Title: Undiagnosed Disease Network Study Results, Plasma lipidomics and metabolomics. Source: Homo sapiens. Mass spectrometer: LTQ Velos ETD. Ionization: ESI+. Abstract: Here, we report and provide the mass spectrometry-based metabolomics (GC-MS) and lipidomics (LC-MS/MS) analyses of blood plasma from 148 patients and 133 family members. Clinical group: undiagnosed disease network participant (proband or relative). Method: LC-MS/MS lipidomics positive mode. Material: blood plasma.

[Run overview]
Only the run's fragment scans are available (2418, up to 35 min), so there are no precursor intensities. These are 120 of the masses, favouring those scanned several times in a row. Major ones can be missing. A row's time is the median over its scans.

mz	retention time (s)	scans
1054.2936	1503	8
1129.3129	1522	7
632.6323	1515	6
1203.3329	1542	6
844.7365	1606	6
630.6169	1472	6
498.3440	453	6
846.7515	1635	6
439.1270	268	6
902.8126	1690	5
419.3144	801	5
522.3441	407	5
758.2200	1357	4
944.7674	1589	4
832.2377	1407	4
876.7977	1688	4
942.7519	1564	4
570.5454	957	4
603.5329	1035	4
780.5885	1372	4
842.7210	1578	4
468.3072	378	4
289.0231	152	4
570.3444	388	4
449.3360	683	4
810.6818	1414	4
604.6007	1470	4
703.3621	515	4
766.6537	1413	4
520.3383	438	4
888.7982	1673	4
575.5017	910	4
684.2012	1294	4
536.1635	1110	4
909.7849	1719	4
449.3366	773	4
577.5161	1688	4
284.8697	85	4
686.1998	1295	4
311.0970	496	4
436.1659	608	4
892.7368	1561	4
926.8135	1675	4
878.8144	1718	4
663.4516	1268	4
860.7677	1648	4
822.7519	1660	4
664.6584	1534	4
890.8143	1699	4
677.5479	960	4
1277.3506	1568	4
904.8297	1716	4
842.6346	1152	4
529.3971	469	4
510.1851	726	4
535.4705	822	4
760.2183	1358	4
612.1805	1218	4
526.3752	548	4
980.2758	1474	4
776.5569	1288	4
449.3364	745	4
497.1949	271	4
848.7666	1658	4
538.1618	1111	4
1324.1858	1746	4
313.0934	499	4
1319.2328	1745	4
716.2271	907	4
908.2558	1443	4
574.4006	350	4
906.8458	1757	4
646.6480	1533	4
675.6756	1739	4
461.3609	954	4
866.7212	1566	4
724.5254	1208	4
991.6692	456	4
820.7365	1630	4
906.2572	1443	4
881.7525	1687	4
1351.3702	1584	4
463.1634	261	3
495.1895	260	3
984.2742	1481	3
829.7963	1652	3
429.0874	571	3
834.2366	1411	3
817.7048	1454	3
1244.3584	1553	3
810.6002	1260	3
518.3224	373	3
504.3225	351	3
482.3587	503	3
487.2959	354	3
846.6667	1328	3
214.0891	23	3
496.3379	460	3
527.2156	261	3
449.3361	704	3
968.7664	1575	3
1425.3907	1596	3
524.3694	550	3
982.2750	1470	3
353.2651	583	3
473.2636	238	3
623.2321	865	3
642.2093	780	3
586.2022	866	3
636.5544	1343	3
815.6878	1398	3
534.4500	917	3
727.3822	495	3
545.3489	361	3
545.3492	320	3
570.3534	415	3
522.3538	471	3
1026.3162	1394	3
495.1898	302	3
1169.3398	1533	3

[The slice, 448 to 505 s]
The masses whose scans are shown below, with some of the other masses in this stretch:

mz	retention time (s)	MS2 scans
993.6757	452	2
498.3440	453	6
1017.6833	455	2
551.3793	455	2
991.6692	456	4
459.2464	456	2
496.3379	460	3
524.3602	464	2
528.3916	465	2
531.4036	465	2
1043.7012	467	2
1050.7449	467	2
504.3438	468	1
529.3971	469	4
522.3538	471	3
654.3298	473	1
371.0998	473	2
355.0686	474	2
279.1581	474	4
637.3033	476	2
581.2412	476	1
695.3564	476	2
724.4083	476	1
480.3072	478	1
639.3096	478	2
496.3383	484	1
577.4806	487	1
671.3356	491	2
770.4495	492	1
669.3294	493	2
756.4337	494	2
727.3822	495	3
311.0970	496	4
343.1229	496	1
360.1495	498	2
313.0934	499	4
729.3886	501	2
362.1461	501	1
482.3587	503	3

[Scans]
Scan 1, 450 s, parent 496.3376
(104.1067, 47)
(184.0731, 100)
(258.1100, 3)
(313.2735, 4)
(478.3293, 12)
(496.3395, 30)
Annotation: Lipid: LPC 16:0 (C24H50NO7P, [M+H]+).
Peak assignments:
- 496.3395 C24H51NO7P+ (precursor)
- 478.3293 C24H49NO6P+ (loss of H2O)
- 184.0731 C5H15NO4P+
- 104.1067 C5H14NO+

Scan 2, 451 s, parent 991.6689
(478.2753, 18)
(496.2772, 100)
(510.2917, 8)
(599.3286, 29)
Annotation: Elutes with scan 1, and the two masses fit one molecule, C24H50NO7P, as [M+H]+ there and [2M+H]+ here. That would make the ion C48H101N2O14P2+.

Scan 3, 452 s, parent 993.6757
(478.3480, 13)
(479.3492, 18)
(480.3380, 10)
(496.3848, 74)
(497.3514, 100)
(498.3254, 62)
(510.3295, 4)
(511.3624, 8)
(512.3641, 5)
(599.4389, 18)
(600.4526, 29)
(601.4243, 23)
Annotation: Best ion formula, uncertain: C48H101N2O14P2+. The selected precursor is its M+2 isotope peak. (p = 0.75)

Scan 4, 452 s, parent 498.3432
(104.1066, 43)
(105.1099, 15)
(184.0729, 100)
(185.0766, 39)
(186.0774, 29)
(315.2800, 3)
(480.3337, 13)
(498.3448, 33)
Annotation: Best ion formula, uncertain: C24H51NO7P+. The selected precursor is its M+2 isotope peak. (p = 0.57)

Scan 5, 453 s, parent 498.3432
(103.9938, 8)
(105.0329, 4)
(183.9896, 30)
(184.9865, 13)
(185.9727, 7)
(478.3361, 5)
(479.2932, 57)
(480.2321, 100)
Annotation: Best ion formula, uncertain: C27H48NO7+. A better scan would help confirm this. Much of the strong signal is not assigned to this ion.

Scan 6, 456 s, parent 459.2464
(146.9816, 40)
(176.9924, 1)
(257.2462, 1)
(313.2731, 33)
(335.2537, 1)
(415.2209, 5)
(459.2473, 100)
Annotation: [M+Na]+ of C21H41O7P; a weak lead is C=COP(=O)(O)OCC(O)COC(=O)CCCCCCCCCCCCCCC or something close to it. (p = 0.51). Likely class: Glycerophospholipids.
Chance of each structure for C21H41O7P [M+Na]+:
- C=COP(=O)(O)OCC(O)COC(=O)CCCCCCCCCCCCCCC, p=0.25
- CCCCCCCCCCCCCCCC(=O)OCC(O)COP1(=O)OCCO1 (in silico), p=0.10
- something else, p=0.65
Peak assignments:
- 459.2473 C21H41NaO7P+ (precursor)
- 415.2209 C19H37NaO6P+ (loss of C2H4O)
- 313.2731 C19H37O3+
- 146.9816 C2H5NaO4P+

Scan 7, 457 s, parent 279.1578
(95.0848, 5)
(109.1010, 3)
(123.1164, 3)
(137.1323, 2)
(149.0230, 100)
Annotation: [M+H]+ of C16H22O4; a weak lead is Dibutyl phthalate, CCCCOC(=O)c1ccccc1C(=O)OCCCC or something close to it. (p = 0.52). Likely class: Benzene and substituted derivatives.
Peak assignments:
- 149.0230 C8H5O3+
- 95.0848 C7H11+

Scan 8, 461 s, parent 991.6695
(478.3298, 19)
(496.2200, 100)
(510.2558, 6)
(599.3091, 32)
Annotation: Comes out with scan 1, and the two masses fit one molecule, C24H50NO7P, as [M+H]+ there and [2M+H]+ here. That would make the ion C48H101N2O14P2+.

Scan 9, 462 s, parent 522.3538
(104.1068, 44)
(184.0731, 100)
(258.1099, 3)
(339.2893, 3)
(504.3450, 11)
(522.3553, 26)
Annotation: LPC 18:1, C26H52NO7P, [M+H]+; lysophosphatidylcholine by its class-specific fragments. Double-bond position and branching are not determined.
Peak assignments:
- 522.3553 C26H53NO7P+ (precursor)
- 504.3450 C26H51NO6P+ (loss of H2O)
- 184.0731 C5H15NO4P+
- 104.1068 C5H14NO+

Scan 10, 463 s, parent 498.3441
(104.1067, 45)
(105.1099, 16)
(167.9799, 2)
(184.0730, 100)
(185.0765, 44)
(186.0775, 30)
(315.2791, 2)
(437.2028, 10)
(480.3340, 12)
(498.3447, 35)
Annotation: Losses from the precursor: H2O to 480.3340. By mass alone: 104.1067 C5H14NO+. Commonly read as 104.1067 (choline), though other structures fit. No confident formula. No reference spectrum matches.

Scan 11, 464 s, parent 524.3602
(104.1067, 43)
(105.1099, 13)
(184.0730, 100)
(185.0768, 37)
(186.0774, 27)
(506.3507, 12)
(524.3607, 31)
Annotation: Ion formula C26H53NO7P+; adduct and structure open. (p = 0.97) Likely class: Glycerophospholipids. The selected precursor is its M+2 isotope peak.

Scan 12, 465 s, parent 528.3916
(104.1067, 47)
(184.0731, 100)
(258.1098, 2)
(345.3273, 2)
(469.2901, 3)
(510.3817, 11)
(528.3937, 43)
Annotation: Losses from the precursor: H2O to 510.3817. By mass alone: 104.1067 C5H14NO+. Commonly read as 104.1067 (choline), though other structures fit. No confident formula. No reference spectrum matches.

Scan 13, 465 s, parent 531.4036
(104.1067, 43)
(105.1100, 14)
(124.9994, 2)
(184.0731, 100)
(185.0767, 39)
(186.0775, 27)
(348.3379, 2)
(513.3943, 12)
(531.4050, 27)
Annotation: Losses from the precursor: H2O to 513.3943. By mass alone: 104.1067 C5H14NO+. Commonly read as 104.1067 (choline), though other structures fit. No confident formula. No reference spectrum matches.

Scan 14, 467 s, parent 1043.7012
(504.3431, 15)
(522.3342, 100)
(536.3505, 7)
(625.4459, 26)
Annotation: Appears at about the same time as scan 9, and together they fit one molecule, C26H52NO7P, as [M+H]+ there and [2M+H]+ here. The ion is then C52H105N2O14P2+.

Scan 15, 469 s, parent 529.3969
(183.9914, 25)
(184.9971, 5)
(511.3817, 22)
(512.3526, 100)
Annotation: Best ion formula, uncertain: C32H53N2O4+. A better scan would help confirm this. Much of the strong signal is not assigned to this ion.

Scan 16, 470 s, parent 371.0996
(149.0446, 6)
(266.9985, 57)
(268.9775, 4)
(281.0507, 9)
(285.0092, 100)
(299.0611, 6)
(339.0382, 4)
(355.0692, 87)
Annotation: Likely siloxane background ion. A better scan would help confirm this. (p = 0.93)

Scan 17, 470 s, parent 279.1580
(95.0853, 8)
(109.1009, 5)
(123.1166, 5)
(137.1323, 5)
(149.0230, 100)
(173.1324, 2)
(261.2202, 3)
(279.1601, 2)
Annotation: [M+H]+ of C16H22O4; a weak lead is Dibutyl phthalate, CCCCOC(=O)c1ccccc1C(=O)OCCCC or something close to it. (p = 0.51). Likely class: Benzene and substituted derivatives.
Peak assignments:
- 279.1601 C16H23O4+ (precursor)
- 149.0230 C8H5O3+
- 137.1323 C10H17+
- 123.1166 C9H15+
- 109.1009 C8H13+
- 95.0853 C7H11+

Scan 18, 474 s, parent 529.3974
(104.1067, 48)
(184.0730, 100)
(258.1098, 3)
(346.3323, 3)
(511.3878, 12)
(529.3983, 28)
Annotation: Losses from the precursor: H2O to 511.3878. Tentative formulas, best first: C32H53N2O4+, score 0.82. Top candidate: [M+H]+ of C32H52N2O4. Under C32H53N2O4+: peaks explained: 511.3878 C32H51N2O3+, 104.1067 C5H14NO+. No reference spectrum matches.

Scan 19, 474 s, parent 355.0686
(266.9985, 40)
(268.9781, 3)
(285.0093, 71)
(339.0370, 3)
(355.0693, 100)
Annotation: Likely siloxane background ion. (p = 0.95)

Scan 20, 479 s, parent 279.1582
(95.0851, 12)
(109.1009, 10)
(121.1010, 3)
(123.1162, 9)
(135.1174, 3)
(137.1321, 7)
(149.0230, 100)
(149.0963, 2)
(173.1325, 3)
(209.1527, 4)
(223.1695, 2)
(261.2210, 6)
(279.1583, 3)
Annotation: Likely formula C16H22O4 ([M+H]+, ion C16H23O4+). (p = 0.96). Likely class: Benzene and substituted derivatives.
Peak assignments:
- 279.1583 C16H23O4+ (precursor)
- 209.1527 C13H21O2+ (loss of C3H2O2)
- 149.0230 C8H5O3+
- 137.1321 C10H17+
- 123.1162 C9H15+
- 109.1009 C8H13+
- 95.0851 C7H11+

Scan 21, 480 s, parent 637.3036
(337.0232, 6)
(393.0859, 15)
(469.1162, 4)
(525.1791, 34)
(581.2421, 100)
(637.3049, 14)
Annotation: Best ion formula, uncertain: C33H51O8P2+. This ion alone may not settle the call. (p = 0.66).
Peak assignments:
- 637.3049 C33H51O8P2+ (precursor)
- 581.2421 C29H43O8P2+ (loss of C4H8)
- 525.1791 C25H35O8P2+
- 393.0859 C15H23O8P2+
- 337.0232 C11H15O8P2+

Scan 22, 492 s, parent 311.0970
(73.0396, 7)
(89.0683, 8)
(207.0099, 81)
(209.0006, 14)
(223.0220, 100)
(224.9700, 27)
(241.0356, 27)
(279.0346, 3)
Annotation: Likely siloxane background ion. A better scan would help confirm this. (p = 0.93)

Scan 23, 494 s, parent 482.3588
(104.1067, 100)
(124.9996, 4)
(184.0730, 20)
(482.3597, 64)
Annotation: Probably LPC O-16:0, C24H52NO6P, as [M+H]+. (p = 0.84).
Peak assignments:
- 482.3597 C24H53NO6P+ (precursor)
- 184.0730 C5H15NO4P+
- 104.1067 C5H14NO+

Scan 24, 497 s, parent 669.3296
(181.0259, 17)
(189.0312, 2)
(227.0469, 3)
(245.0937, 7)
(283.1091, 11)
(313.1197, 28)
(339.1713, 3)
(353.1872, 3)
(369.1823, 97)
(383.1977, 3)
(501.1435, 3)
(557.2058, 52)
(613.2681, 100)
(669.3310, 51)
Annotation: Losses from the precursor: C4H8 to 613.2681. Tentative formulas, best first: C34H55O9P2+, score 0.16. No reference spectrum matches.

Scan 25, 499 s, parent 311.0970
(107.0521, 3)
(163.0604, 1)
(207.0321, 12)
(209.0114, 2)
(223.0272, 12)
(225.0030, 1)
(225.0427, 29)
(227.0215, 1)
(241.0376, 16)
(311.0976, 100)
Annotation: Likely siloxane background ion. (p = 0.95)

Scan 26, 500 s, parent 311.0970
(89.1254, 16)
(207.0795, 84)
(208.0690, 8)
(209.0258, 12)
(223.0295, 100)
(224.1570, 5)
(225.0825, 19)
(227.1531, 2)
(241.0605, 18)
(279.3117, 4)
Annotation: Likely siloxane background ion. A better scan would help confirm this. (p = 0.93)

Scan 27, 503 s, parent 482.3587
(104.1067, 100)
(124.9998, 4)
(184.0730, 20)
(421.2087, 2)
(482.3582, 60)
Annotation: Probably LPC O-16:0, C24H52NO6P, as [M+H]+. (p = 0.84).
Peak assignments:
- 482.3582 C24H53NO6P+ (precursor)
- 184.0730 C5H15NO4P+
- 104.1067 C5H14NO+

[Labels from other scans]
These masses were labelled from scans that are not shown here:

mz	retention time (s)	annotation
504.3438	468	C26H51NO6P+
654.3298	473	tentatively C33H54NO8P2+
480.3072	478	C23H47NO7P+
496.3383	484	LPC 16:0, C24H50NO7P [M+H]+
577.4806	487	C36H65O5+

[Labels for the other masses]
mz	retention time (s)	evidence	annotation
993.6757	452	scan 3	perhaps an isotope peak of C48H101N2O14P2+
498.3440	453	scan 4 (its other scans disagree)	perhaps an isotope peak of C24H51NO7P+
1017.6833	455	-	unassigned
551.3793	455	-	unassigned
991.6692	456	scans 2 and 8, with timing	probably [2M+H]+ of the molecule that gives 496.3379 (LPC 16:0)
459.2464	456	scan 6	tentatively C=COP(=O)(O)OCC(O)COC(=O)CCCCCCCCCCCCCCC or an isomer, C21H41O7P [M+Na]+
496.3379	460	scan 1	LPC 16:0, C24H50NO7P [M+H]+
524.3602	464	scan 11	perhaps an isotope peak of C26H53NO7P+
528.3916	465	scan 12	unassigned
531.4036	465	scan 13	unassigned
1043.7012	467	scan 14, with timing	probably [2M+H]+ of the molecule that gives 522.3538 (LPC 18:1)
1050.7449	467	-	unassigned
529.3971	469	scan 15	tentatively C32H53N2O4+ (the spectrum may be mixed)
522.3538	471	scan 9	LPC 18:1, C26H52NO7P [M+H]+
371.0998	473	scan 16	probably a siloxane background ion
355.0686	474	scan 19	probably a siloxane background ion
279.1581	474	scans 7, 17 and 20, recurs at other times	tentatively Dibutyl phthalate or an isomer, C16H22O4 [M+H]+, usually a lab contaminant (perhaps background, or a peak's tail)
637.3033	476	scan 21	tentatively C33H51O8P2+
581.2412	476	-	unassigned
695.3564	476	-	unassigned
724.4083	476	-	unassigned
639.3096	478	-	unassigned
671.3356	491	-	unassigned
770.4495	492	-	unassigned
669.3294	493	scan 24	unassigned
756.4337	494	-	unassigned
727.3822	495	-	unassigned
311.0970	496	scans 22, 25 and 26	probably a siloxane background ion
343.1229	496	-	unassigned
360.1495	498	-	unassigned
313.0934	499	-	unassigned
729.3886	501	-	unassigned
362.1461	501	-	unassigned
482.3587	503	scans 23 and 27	likely LPC O-16:0, C24H52NO6P [M+H]+

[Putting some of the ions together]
- At 460 s, 2 masses probably come from one molecule, LPC 16:0 (C24H50NO7P): 496.3379 [M+H]+ and 991.6692 [2M+H]+.
- At 471 s, 2 masses probably come from one molecule, LPC 18:1 (C26H52NO7P): 522.3538 [M+H]+ and 1043.7012 [2M+H]+.